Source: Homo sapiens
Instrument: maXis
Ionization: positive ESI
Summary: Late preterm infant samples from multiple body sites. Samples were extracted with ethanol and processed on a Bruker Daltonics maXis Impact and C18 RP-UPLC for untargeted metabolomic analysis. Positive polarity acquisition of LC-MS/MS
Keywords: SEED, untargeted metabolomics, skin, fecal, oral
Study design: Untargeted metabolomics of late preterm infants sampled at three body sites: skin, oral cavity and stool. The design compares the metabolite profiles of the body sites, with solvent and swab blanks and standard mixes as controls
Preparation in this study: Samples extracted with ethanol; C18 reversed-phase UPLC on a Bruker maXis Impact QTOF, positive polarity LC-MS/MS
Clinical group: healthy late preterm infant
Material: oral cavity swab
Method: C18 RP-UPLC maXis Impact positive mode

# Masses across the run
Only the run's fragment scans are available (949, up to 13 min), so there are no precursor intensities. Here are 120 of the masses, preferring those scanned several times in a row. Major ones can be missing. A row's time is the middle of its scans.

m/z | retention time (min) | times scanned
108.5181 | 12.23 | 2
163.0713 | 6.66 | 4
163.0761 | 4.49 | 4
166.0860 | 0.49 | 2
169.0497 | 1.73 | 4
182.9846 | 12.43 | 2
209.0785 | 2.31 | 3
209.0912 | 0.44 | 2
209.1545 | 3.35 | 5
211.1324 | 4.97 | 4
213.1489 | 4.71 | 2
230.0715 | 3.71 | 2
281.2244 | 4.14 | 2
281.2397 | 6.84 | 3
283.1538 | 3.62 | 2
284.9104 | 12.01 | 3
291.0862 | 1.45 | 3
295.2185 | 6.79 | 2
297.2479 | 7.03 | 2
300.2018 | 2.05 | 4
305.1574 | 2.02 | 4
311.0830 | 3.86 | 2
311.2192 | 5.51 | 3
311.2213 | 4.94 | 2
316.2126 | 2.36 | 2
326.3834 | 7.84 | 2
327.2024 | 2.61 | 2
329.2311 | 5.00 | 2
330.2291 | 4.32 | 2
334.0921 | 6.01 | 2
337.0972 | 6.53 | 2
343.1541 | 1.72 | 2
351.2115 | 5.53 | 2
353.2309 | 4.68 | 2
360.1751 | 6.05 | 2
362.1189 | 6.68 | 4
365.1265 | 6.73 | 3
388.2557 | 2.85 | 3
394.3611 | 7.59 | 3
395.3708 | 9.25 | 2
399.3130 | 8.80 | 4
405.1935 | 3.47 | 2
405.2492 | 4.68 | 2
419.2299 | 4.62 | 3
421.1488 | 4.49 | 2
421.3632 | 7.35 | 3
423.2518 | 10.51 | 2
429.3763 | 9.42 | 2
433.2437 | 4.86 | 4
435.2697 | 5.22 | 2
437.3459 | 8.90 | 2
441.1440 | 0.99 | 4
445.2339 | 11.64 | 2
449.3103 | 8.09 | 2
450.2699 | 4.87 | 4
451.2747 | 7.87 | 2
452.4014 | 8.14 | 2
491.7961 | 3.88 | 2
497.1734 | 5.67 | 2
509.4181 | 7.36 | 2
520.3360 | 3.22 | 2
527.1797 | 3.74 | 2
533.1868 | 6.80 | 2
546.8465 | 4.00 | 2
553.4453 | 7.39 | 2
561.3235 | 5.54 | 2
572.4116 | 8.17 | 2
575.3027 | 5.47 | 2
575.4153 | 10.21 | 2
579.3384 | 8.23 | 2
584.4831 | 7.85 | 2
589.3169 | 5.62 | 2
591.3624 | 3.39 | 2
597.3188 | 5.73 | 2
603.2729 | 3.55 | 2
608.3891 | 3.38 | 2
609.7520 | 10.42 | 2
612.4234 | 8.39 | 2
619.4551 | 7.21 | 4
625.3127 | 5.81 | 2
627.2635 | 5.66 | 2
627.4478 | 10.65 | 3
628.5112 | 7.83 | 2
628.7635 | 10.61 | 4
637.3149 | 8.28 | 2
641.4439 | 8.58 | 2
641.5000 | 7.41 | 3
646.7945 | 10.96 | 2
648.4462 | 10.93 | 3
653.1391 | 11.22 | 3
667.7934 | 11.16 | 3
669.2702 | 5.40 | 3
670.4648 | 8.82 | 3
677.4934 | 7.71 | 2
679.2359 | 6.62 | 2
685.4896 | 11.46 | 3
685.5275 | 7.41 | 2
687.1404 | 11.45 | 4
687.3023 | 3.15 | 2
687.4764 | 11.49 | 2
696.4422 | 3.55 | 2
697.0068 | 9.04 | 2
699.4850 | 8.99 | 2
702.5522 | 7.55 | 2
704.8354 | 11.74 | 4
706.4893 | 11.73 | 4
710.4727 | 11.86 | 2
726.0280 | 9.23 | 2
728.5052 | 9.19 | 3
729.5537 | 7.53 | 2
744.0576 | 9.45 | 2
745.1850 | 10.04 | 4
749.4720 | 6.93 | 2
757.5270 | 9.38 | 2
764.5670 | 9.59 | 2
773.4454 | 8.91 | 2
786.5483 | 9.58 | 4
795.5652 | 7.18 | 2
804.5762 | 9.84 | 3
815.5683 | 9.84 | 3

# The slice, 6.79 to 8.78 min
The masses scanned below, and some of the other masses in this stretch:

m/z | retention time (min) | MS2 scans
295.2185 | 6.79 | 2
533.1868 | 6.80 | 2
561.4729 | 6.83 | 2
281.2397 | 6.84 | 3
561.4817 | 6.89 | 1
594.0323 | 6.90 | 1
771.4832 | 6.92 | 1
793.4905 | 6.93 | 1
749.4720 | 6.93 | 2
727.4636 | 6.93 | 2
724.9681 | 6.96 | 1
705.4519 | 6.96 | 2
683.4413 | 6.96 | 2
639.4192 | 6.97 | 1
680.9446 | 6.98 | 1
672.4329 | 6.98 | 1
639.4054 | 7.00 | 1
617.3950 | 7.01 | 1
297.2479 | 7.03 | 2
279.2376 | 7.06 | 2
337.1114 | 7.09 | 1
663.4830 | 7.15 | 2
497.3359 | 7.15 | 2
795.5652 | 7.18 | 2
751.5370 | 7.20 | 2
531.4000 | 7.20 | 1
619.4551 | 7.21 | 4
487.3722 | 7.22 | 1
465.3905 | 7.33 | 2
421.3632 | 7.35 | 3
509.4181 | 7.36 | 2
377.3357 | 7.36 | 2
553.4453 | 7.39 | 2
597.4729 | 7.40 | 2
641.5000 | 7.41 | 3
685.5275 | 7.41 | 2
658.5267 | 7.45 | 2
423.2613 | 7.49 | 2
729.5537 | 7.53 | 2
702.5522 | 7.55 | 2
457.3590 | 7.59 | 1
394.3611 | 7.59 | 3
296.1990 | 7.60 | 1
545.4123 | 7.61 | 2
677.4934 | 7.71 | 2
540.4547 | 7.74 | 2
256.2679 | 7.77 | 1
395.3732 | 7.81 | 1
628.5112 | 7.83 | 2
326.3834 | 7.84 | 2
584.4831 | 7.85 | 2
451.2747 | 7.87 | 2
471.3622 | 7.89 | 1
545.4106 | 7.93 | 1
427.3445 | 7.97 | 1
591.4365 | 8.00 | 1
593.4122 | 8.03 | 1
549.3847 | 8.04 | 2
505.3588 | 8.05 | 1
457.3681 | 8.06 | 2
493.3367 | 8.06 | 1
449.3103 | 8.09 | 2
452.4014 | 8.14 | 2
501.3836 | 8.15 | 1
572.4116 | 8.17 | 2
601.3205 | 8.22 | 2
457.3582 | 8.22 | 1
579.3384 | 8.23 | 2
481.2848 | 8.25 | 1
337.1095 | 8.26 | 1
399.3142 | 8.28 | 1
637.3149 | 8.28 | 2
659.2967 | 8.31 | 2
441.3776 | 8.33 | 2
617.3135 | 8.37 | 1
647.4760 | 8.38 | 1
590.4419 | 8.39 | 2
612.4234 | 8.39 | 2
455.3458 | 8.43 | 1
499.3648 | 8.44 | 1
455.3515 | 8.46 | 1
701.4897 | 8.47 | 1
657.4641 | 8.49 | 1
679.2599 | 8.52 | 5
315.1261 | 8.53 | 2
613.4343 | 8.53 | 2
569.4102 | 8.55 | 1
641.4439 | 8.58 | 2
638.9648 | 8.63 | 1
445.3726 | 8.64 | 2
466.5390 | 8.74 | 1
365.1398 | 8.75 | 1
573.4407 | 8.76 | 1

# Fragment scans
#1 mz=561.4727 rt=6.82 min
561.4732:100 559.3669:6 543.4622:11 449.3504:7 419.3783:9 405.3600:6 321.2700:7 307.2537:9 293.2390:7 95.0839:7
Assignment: Precursor loses H2O to 543.4622. Ranked ion formulas (unconfirmed): C33H61N4O3+ 0.18.

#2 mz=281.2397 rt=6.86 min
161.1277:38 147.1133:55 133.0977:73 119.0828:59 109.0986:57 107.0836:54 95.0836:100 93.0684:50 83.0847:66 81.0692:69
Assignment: Not annotated.

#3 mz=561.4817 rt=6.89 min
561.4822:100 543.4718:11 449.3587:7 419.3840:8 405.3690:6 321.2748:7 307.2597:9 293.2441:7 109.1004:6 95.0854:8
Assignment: Precursor loses H2O to 543.4718.

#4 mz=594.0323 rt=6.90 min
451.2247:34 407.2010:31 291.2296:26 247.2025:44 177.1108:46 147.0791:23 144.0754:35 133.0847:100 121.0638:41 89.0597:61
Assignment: Fragments with one fitting formula: 89.0597 C4H9O2+.

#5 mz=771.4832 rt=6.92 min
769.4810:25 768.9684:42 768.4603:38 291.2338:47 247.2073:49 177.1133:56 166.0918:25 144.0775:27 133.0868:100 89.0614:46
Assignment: Fragments with one fitting formula: 89.0614 C4H9O2+.

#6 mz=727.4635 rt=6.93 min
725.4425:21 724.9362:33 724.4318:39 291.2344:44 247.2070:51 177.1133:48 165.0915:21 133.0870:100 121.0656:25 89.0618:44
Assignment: Fragments with one fitting formula: 89.0618 C4H9O2+.

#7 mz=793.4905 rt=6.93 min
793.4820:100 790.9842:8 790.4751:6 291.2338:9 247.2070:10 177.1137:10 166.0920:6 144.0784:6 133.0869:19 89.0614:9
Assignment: Fragments with one fitting formula: 89.0614 C4H9O2+.

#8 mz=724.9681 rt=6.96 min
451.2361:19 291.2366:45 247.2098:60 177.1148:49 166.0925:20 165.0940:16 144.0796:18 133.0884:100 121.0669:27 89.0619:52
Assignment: Fragments with one fitting formula: 89.0619 C4H9O2+.

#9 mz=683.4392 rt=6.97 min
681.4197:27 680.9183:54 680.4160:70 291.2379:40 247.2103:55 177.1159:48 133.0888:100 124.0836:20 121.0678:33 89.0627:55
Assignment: Best ion formula, uncertain: C35H64NaO11+. This scan alone may not settle the call.

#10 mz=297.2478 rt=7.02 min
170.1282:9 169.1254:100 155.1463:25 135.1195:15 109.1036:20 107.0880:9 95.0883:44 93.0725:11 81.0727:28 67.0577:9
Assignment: No confident match or formula.

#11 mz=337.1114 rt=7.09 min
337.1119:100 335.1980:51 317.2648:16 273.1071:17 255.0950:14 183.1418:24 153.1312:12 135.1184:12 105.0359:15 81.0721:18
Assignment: Fragments with one fitting formula: 135.1184 C10H15+, 81.0721 C6H9+.

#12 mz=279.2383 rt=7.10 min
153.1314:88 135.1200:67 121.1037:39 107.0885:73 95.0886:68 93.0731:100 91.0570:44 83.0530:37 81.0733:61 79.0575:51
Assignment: Unknown.

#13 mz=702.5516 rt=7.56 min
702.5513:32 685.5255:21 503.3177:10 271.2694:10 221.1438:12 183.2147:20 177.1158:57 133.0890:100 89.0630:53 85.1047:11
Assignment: Precursor loses NH3 to 685.5255.

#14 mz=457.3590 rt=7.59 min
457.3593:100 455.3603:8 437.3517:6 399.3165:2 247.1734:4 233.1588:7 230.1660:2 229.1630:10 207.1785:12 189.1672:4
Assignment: Precursor loses HF to 437.3517.

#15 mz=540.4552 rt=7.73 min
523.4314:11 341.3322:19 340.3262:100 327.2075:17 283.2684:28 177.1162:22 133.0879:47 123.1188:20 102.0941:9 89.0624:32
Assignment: Precursor loses NH3 to 523.4314. Fragments with one fitting formula: 123.1188 C9H15+.

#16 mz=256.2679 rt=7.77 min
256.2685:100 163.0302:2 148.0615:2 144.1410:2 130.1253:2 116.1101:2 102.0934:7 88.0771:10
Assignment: Fragments with one fitting formula: 102.0934 C5H12NO+, 88.0771 C4H10NO+.

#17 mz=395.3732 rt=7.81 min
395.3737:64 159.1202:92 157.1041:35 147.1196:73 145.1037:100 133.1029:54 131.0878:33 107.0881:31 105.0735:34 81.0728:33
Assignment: No annotation.

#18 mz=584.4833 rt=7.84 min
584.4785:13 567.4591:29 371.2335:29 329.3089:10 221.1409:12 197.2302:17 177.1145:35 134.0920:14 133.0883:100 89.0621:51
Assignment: Precursor loses NH3 to 567.4591. Best ion formula, uncertain: C34H66NO6+. The call may need more than this one scan. Confidence 0.54.

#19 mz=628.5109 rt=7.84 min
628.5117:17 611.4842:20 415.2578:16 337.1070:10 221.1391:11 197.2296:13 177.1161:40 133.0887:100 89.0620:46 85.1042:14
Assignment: Precursor loses NH3 to 611.4842. Fragments with one fitting formula: 89.0620 C4H9O2+.

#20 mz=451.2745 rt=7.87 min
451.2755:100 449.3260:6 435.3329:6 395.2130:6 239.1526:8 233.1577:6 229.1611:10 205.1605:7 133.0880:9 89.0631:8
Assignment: Precursor loses C4H8 to 395.2130.

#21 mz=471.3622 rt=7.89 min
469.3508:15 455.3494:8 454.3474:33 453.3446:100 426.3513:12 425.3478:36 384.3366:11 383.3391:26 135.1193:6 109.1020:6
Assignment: Best ion formula, uncertain: C29H47N2O3+. This scan alone may not settle the call.

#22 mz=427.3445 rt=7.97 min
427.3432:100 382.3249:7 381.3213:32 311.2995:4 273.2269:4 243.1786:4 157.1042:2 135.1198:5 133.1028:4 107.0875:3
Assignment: Fragments with one fitting formula: 107.0875 C8H11+.

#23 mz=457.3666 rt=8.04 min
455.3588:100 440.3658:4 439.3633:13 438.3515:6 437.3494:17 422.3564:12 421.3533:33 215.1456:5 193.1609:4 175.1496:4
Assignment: Ranked ion formulas (unconfirmed): C30H49O3+ 0.57.

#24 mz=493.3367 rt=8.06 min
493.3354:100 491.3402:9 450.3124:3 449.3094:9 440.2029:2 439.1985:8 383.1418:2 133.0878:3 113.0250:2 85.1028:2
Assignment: Fragments with one fitting formula: 113.0250 C5H5O3+, 85.1028 C6H13+.

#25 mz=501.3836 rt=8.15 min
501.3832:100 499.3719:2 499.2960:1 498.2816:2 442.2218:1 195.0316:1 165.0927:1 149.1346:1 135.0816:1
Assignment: Best ion formula, uncertain: C26H54NaO7+. This ion alone may not settle the call.

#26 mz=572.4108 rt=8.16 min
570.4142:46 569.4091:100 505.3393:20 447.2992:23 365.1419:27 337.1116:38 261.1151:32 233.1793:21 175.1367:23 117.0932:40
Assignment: Fragments with one fitting formula: 117.0932 C6H13O2+.

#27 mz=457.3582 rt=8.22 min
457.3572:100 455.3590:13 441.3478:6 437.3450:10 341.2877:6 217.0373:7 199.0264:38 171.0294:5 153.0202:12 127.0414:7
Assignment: Best ion formula, uncertain: C30H47O3+. The selected precursor is its M+2 isotope peak.

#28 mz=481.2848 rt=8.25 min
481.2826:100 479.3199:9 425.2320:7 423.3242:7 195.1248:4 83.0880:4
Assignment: Best ion formula, uncertain: C32H37N2O2+. This scan alone may not settle the call.

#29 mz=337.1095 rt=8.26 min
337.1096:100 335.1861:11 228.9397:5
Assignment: Best ion formula, uncertain: C18H18NaO5+. This scan alone may not settle the call.

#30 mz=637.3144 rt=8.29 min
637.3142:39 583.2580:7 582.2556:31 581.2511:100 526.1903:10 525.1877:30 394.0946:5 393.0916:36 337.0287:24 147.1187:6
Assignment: Precursor loses C4H8 to 581.2511. Ranked ion formulas (unconfirmed): C29H49O15+ 0.11.

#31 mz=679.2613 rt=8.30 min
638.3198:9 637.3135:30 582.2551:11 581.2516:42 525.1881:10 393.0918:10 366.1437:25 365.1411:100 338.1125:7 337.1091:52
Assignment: Ranked ion formulas (unconfirmed): C33H43O15+ 0.26.

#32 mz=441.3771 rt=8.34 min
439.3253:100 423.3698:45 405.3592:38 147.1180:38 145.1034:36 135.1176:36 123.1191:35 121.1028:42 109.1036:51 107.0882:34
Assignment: Precursor loses H2O to 423.3698, 2 H2O to 405.3592. C30H49O2+; most likely C30H48O2 as [M+H]+. No structure assigned. This scan alone may not settle the call. Confidence 0.76.

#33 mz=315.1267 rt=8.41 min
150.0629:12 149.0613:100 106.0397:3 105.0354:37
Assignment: Likely Diethylene glycol dibenzoate, O=C(OCCOCCOC(=O)c1ccccc1)c1ccccc1 or a close isomer (C18H18O5, [M+H]+). Confidence 0.89.
Chance of each structure for C18H18O5 [M+H]+: 45% Diethylene glycol dibenzoate, O=C(OCCOCCOC(=O)c1ccccc1)c1ccccc1; 55% none of these

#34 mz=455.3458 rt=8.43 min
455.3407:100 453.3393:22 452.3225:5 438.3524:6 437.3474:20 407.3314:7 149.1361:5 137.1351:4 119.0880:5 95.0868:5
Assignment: Fragments with one fitting formula: 95.0868 C7H11+.

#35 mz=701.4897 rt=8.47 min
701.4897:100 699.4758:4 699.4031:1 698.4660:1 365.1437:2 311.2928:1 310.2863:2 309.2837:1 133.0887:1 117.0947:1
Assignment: Best ion formula, uncertain: C36H70NaO11+. This scan alone may not settle the call.

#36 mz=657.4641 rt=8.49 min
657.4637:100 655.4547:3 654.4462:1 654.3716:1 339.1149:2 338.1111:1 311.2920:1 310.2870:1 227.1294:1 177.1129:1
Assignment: Best ion formula, uncertain: C34H66NaO10+. This scan alone may not settle the call.

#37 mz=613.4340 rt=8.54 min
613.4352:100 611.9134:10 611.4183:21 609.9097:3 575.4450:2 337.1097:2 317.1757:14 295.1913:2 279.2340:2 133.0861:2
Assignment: The ion is C32H62NaO9+. This ion alone may not settle the call.

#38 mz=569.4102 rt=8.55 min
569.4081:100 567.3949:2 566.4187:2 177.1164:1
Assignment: Best ion formula, uncertain: C30H58NaO8+. This ion alone may not settle the call.

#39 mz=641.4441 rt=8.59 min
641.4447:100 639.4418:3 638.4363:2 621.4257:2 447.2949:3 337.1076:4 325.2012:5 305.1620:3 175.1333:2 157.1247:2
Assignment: Fragments with one fitting formula: 157.1247 C9H17O2+.

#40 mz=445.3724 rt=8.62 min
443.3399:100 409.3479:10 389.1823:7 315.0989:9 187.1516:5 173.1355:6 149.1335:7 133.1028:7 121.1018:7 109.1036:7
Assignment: Best ion formula, uncertain: C29H49O3+. This scan alone may not settle the call. Some main peaks are unassigned, so the spectrum may be mixed.

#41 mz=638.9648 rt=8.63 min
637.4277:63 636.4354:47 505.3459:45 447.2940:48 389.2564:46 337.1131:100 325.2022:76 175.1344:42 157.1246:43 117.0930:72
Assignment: Fragments with one fitting formula: 157.1246 C9H17O2+.

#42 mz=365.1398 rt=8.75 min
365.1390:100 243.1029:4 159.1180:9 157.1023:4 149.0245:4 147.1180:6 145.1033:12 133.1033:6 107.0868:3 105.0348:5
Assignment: Best ion formula, uncertain: C20H22NaO5+. This scan alone may not settle the call. Confidence 0.74.

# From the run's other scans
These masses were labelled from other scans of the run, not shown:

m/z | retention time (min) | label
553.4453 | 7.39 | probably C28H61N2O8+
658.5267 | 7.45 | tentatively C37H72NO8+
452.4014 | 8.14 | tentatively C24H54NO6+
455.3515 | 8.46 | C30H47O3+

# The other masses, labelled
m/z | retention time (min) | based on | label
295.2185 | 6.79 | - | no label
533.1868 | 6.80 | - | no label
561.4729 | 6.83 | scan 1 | no label
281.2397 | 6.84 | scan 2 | no label
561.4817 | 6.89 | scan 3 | no label
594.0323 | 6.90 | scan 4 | no label
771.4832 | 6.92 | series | probably a PEG-type polymer or detergent, in a series 44.026 Da apart in neutral mass
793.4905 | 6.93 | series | probably a PEG-type polymer or detergent, in a series 44.026 Da apart in neutral mass
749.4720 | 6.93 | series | probably a PEG-type polymer or detergent, in a series 44.026 Da apart in neutral mass
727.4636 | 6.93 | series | probably a PEG-type polymer or detergent, in a series 44.026 Da apart in neutral mass
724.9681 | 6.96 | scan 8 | no label
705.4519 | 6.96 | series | probably a PEG-type polymer or detergent, in a series 44.026 Da apart in neutral mass
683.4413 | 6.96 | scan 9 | tentatively C35H64NaO11+, in a PEG-type series, so probably a contaminant
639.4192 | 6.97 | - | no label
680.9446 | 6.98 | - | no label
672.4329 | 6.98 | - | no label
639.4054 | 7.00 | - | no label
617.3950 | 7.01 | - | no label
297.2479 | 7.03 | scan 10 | no label
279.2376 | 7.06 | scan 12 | no label
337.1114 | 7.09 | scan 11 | no label
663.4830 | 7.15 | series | probably a PEG-type polymer or detergent, in a series 44.026 Da apart in neutral mass
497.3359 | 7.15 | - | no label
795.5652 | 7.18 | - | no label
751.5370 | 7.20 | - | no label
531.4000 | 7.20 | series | probably a PEG-type polymer or detergent, in a series 44.026 Da apart in neutral mass
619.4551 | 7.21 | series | probably a PEG-type polymer or detergent, in a series 44.026 Da apart in neutral mass
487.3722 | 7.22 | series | probably a PEG-type polymer or detergent, in a series 44.026 Da apart in neutral mass
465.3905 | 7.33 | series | probably a PEG-type polymer or detergent, in a series 44.026 Da apart in neutral mass
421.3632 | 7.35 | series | probably a PEG-type polymer or detergent, in a series 44.026 Da apart in neutral mass
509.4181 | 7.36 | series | probably a PEG-type polymer or detergent, in a series 44.026 Da apart in neutral mass
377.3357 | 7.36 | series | probably a PEG-type polymer or detergent, in a series 44.026 Da apart in neutral mass
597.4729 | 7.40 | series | probably a PEG-type polymer or detergent, in a series 44.026 Da apart in neutral mass
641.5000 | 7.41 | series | probably a PEG-type polymer or detergent, in a series 44.026 Da apart in neutral mass
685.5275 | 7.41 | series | probably a PEG-type polymer or detergent, in a series 44.026 Da apart in neutral mass
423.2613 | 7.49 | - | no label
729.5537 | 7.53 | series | probably a PEG-type polymer or detergent, in a series 44.026 Da apart in neutral mass
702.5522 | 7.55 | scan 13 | no label
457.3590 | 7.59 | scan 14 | no label
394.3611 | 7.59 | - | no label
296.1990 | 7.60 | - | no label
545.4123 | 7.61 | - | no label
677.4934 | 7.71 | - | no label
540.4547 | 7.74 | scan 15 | no label
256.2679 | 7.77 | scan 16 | no label
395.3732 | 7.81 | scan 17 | no label
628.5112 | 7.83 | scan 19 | no label
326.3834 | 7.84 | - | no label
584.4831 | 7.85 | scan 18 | tentatively C34H66NO6+
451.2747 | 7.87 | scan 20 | no label
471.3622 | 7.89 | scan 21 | tentatively C29H47N2O3+
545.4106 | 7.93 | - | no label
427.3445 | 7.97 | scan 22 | no label
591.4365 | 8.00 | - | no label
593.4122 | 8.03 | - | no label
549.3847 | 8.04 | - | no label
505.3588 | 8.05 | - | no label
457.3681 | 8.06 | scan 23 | no label
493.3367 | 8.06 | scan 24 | no label
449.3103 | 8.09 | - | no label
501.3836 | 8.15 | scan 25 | tentatively C26H54NaO7+
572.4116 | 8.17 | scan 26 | no label
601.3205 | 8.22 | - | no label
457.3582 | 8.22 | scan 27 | perhaps an isotope peak of C30H47O3+
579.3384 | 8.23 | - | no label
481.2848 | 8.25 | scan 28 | tentatively C32H37N2O2+
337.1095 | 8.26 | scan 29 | tentatively C18H18NaO5+
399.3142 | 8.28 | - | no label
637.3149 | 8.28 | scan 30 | no label
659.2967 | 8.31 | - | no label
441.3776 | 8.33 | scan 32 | probably C30H48O2 [M+H]+
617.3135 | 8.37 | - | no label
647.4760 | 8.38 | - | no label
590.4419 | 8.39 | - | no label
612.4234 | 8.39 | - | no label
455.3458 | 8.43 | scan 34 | no label
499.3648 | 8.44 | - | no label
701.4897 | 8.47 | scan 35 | tentatively C36H70NaO11+
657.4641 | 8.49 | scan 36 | tentatively C34H66NaO10+
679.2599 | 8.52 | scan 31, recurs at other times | no label (perhaps background, or a peak's tail)
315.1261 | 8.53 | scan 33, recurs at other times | likely Diethylene glycol dibenzoate or an isomer, C18H18O5 [M+H]+, usually a lab contaminant (perhaps background, or a peak's tail)
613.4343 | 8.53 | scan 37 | probably C32H62NaO9+
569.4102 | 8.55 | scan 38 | tentatively C30H58NaO8+
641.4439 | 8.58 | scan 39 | no label
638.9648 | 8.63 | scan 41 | no label
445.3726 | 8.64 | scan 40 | tentatively C29H49O3+ (the spectrum may be mixed)
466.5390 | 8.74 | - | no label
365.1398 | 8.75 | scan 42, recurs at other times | tentatively C20H22NaO5+ (perhaps background, or a peak's tail)
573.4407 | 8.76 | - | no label